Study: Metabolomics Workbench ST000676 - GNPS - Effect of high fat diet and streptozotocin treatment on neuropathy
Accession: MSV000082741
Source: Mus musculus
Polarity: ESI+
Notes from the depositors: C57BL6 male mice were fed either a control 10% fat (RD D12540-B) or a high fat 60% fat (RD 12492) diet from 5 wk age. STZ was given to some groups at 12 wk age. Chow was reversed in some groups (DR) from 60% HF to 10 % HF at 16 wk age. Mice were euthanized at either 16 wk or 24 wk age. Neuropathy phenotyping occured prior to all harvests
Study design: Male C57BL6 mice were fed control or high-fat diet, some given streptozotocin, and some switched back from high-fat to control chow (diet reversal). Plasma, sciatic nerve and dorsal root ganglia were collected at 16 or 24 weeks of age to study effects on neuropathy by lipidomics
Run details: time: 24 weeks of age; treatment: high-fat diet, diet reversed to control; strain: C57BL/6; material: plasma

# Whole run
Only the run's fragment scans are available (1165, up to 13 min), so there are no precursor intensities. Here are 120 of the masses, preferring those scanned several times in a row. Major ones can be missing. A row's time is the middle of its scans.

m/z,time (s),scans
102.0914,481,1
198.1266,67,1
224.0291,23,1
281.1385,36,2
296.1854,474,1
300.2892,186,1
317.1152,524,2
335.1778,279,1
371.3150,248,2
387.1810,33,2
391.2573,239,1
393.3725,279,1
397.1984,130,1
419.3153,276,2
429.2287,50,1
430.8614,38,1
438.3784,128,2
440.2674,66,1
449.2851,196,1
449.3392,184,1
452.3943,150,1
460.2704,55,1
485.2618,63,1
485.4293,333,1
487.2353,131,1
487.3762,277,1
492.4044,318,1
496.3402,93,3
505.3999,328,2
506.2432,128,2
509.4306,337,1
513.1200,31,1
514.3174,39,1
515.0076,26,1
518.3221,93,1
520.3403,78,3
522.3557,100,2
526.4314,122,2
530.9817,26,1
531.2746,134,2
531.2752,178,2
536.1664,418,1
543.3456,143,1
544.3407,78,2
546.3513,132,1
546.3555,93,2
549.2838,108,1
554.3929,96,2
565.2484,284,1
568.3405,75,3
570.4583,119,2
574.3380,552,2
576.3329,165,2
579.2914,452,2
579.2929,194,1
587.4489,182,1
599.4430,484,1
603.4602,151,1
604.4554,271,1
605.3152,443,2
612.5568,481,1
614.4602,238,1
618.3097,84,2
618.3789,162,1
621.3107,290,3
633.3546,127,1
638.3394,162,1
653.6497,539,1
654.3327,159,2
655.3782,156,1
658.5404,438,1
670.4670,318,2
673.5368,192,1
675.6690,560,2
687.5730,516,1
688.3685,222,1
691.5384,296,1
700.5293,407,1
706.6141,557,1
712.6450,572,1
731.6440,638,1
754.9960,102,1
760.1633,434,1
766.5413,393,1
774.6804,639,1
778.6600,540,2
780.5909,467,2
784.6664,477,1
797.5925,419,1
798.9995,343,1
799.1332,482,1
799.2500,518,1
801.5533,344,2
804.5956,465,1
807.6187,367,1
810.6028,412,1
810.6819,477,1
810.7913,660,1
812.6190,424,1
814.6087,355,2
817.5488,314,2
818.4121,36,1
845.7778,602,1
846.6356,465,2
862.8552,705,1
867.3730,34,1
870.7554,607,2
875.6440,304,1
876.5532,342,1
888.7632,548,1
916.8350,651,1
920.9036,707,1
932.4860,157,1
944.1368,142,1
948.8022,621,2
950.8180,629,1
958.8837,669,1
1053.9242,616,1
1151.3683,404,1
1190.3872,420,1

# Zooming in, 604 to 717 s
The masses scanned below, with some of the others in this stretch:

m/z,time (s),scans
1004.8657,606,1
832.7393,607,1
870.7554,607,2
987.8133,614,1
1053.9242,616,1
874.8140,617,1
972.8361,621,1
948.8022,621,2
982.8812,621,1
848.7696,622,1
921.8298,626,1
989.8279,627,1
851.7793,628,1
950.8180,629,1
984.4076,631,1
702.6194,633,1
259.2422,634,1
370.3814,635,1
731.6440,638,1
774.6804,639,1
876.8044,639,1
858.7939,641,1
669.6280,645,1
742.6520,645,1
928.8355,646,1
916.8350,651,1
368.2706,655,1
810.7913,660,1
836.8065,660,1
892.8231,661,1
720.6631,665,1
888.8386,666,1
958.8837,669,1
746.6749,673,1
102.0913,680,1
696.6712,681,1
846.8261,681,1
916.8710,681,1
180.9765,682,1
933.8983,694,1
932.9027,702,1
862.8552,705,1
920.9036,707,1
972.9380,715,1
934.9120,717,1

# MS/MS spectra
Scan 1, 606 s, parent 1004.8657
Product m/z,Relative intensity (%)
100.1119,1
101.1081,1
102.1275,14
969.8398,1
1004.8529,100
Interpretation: Tentative composition C63H115NNaO6+. This ion alone may not settle the call. (p = 0.82).
Peak assignments: 100.1119 C6H14N+ | 102.1275 C6H16N+ | 1004.8529 C63H115NNaO6+ precursor

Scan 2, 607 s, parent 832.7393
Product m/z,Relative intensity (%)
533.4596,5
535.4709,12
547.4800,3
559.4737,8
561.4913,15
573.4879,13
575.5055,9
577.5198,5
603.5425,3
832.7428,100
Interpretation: The ion is C52H98NO6+. (p = 1.00). Likely class: Glycerolipids.
Peak assignments: 535.4709 C34H63O4+ | 559.4737 C36H63O4+ | 573.4879 C37H65O4+ | 575.5055 C37H67O4+ | 577.5198 C37H69O4+ | 832.7428 C52H98NO6+ precursor

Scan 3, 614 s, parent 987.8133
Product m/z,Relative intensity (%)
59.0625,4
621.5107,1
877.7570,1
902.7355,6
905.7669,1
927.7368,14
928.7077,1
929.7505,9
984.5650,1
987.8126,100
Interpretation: Tentatively the lipid PS O-50:2 (C56H108NO9P, [M+NH4]+). A better scan would help confirm this. (p = 0.68).
Peak assignments: 621.5107 C38H69O6+ | 902.7355 C55H101NO6P+ | 927.7368 C54H104O9P+ loss of C2H8N2 | 929.7505 C54H106O9P+ loss of C2H6N2 | 987.8126 C56H112N2O9P+ precursor

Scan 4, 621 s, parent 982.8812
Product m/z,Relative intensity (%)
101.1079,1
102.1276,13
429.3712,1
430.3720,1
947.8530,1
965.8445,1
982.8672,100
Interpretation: Tentative composition C63H116NO6+. (p = 0.72). Likely class: Glycerolipids.
Peak assignments: 429.3712 C29H49O2+ | 982.8672 C63H116NO6+ precursor

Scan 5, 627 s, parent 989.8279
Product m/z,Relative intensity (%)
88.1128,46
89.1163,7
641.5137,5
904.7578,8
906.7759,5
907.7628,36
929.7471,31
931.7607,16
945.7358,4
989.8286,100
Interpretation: Tentative composition C63H109N2O6+. This ion alone may not settle the call. (p = 0.51).
Peak assignments: 88.1128 C5H14N+ | 641.5137 C41H69O5+ | 904.7578 C62H98NO3+ | 907.7628 C61H99N2O3+ | 929.7471 C60H99NO6+• | 931.7607 C60H101NO6+• | 989.8286 C63H109N2O6+ precursor

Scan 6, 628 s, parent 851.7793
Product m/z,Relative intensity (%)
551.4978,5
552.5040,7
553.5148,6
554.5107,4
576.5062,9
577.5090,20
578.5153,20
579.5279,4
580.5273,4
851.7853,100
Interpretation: Tentative composition C52H103N2O6+. This ion alone may not settle the call. (p = 0.51).
Peak assignments: 553.5148 C35H69O4+ | 554.5107 C34H68NO4+ | 577.5090 C36H67NO4+• | 578.5153 C36H68NO4+ | 580.5273 C36H70NO4+ | 851.7853 C52H103N2O6+ precursor

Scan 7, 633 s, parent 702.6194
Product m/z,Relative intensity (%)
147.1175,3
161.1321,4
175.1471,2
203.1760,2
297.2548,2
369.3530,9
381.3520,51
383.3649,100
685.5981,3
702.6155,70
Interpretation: Tentatively SE 28:1/20:5, CCC=CCC=CCC=CCC=CCC=CCCCC(=O)OC1CCC2(C)C(=CCC3C2CCC2(C)C(C(C)CCC(C)C(C)C)CCC32)C1 or a related isomer (C48H76O2, [M+NH4]+). (p = 0.55). Likely class: Steroids and steroid derivatives.
Peak assignments: 369.3530 C27H45+ | 381.3520 C28H45+ | 383.3649 C28H47+ | 702.6155 C48H80NO2+ precursor

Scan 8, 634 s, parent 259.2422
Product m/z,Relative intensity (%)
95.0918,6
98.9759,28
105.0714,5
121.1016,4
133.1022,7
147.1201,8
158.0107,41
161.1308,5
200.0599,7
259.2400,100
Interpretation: Tentative composition C19H31+. A better scan would help confirm this.

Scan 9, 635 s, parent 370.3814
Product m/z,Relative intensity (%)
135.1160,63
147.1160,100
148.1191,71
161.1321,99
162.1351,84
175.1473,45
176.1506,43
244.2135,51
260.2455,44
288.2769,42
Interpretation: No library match. No confident formula. Small ions: 161.1321 C12H17+, 147.1160 C11H15+, 135.1160 C10H15+.

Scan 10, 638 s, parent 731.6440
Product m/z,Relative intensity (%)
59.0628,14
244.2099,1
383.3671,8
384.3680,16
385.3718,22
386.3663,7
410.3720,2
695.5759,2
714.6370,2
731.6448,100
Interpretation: Tentative composition C49H83N2O2+. This ion alone may not settle the call. (p = 0.54).
Peak assignments: 383.3671 C28H47+ | 385.3718 C27H47N+• | 386.3663 C26H46N2+• | 731.6448 C49H83N2O2+ precursor

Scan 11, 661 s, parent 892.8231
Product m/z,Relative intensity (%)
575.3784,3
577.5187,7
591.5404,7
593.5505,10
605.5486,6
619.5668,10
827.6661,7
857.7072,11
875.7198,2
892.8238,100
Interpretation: Tentative composition C56H108NO6+. What was isolated is the M+2 isotope of that ion.

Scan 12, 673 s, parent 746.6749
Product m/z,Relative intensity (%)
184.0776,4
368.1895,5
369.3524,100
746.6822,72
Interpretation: Probably CE 24:4, C51H84O2, as [M+NH4]+. (p = 0.74).
Peak assignments: 369.3524 C27H45+ | 746.6822 C51H88NO2+ precursor

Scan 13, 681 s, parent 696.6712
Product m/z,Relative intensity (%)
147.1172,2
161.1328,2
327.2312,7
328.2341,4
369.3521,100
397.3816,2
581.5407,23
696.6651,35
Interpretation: Tentatively the lipid CE 20:1 (C47H82O2, [M+NH4]+). (p = 0.93).
Peak assignments: 327.2312 C22H31O2+ | 369.3521 C27H45+ | 696.6651 C47H86NO2+ precursor

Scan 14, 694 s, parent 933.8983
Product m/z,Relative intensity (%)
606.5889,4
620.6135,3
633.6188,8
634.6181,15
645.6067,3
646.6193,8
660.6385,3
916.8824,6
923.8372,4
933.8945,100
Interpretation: Tentative composition C59H117N2O5+. This ion alone may not settle the call.

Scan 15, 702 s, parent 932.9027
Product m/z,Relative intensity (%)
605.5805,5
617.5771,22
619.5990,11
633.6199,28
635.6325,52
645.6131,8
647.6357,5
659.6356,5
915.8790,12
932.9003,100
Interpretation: Tentative composition C60H118NO5+. (p = 0.78).
Peak assignments: 617.5771 C40H75NO3+• | 619.5990 C41H79O3+ | 633.6199 C42H81O3+ | 635.6325 C42H83O3+ | 645.6131 C43H81O3+ | 647.6357 C43H83O3+ | 659.6356 C44H83O3+ | 915.8790 C60H115O5+ loss of NH3 | 932.9003 C60H118NO5+ precursor

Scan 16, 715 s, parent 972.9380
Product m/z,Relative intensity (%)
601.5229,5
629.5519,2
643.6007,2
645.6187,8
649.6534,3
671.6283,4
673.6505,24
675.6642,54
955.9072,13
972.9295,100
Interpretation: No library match. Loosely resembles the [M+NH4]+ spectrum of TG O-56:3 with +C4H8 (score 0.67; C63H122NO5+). No confident formula. Losses from the precursor: NH3 to 955.9072.

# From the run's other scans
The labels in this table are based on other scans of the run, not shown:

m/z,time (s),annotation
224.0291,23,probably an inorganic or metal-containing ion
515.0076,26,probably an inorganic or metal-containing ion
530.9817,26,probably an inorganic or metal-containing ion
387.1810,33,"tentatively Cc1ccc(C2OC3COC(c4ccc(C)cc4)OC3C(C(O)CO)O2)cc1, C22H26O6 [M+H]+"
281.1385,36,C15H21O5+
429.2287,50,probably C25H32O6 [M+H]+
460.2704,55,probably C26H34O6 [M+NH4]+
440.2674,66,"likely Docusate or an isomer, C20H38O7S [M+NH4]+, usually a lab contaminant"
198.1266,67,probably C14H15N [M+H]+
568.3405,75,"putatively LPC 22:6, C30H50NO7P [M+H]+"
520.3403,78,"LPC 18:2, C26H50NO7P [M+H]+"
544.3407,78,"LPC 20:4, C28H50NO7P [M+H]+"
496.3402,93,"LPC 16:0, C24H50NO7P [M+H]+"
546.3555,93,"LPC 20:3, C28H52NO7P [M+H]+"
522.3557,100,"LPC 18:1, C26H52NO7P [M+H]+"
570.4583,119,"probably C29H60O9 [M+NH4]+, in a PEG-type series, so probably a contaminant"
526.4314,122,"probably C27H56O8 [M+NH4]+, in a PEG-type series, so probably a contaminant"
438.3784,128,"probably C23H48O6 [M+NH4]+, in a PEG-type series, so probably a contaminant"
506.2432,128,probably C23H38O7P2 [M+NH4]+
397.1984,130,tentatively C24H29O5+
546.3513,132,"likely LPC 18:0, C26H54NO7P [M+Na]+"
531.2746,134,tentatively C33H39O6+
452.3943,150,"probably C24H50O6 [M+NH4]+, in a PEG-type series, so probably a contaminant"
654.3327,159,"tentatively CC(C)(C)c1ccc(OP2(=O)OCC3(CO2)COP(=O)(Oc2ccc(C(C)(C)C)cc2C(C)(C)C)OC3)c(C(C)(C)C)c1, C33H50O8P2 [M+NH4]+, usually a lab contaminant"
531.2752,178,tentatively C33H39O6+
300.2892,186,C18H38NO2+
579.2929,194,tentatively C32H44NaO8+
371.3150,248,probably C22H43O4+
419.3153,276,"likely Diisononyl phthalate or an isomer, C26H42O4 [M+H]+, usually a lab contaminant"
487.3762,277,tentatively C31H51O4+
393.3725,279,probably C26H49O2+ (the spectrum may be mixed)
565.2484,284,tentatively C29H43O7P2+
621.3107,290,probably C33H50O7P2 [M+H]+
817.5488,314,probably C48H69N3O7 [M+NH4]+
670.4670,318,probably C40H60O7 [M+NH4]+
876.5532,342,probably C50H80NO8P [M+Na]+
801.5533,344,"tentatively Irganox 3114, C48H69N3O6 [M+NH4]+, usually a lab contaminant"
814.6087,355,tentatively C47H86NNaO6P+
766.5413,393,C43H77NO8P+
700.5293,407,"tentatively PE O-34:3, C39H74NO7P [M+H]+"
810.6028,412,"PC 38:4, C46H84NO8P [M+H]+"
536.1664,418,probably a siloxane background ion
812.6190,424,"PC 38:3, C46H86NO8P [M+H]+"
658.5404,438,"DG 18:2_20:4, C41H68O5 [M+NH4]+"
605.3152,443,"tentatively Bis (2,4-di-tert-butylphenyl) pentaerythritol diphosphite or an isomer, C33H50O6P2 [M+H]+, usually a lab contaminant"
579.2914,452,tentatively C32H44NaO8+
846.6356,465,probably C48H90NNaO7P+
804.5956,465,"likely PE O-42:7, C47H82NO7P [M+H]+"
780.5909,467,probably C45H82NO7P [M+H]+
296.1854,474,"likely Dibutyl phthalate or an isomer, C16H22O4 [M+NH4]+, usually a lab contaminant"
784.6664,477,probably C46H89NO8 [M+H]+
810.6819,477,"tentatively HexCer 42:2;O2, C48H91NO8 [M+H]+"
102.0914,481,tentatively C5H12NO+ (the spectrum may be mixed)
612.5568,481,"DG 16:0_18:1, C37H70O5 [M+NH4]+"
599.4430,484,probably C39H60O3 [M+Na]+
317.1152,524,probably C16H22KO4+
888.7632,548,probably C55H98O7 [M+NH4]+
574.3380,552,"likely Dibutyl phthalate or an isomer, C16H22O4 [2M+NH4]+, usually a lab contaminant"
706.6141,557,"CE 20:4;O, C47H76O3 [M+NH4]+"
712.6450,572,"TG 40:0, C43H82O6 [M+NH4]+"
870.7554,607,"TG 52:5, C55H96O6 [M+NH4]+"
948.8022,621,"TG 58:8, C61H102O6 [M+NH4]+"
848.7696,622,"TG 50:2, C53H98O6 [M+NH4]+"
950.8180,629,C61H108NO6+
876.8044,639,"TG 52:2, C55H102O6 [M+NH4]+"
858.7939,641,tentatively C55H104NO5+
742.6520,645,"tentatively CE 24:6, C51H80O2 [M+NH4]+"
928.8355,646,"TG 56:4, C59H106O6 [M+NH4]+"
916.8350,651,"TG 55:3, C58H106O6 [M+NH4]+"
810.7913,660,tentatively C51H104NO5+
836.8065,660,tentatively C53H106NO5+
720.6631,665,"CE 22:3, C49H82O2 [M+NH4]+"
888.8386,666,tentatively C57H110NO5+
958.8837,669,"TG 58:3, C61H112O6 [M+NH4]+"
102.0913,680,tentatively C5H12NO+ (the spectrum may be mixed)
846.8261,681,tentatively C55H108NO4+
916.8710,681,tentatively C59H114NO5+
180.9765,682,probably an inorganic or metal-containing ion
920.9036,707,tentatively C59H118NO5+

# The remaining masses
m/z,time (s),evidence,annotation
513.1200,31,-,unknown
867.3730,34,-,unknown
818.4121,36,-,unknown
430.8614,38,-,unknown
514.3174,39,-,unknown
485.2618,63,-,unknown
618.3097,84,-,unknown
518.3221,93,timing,probably [M+Na]+ of the molecule that gives 496.3402 (LPC 16:0)
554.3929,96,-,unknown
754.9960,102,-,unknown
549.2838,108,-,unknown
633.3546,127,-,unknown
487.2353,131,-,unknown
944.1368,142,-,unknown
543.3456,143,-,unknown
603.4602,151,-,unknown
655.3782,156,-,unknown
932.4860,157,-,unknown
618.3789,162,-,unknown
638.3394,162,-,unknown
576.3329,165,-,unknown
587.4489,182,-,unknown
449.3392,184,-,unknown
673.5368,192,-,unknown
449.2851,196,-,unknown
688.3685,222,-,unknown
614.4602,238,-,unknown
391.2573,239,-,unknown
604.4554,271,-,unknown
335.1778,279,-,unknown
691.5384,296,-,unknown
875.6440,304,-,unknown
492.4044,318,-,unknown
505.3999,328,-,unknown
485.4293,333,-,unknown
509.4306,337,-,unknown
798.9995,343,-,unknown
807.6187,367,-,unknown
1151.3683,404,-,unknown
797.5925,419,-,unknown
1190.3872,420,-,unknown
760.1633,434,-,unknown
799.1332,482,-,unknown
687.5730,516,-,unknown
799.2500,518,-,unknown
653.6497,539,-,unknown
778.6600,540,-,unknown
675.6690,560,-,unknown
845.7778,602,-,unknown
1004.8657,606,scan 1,tentatively C63H115NNaO6+
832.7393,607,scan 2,C52H98NO6+
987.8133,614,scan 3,"tentatively PS O-50:2, C56H108NO9P [M+NH4]+"
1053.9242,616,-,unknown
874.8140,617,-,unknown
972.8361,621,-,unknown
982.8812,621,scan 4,tentatively C63H116NO6+
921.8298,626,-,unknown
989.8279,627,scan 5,tentatively C63H109N2O6+
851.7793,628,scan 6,tentatively C52H103N2O6+
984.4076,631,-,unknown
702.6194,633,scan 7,"tentatively SE 28:1/20:5 or an isomer, C48H76O2 [M+NH4]+"
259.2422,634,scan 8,tentatively C19H31+
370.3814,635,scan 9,unknown
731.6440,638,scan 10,tentatively C49H83N2O2+
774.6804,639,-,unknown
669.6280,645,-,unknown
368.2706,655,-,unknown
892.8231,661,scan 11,perhaps an isotope peak of C56H108NO6+
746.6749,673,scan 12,"likely CE 24:4, C51H84O2 [M+NH4]+"
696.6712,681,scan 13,"tentatively CE 20:1, C47H82O2 [M+NH4]+"
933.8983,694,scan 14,tentatively C59H117N2O5+
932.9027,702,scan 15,tentatively C60H118NO5+
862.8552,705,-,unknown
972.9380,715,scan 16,unknown
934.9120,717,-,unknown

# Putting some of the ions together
- At 93 s, 2 masses probably come from one molecule, LPC 16:0 (C24H50NO7P): 496.3402 [M+H]+ and 518.3221 [M+Na]+.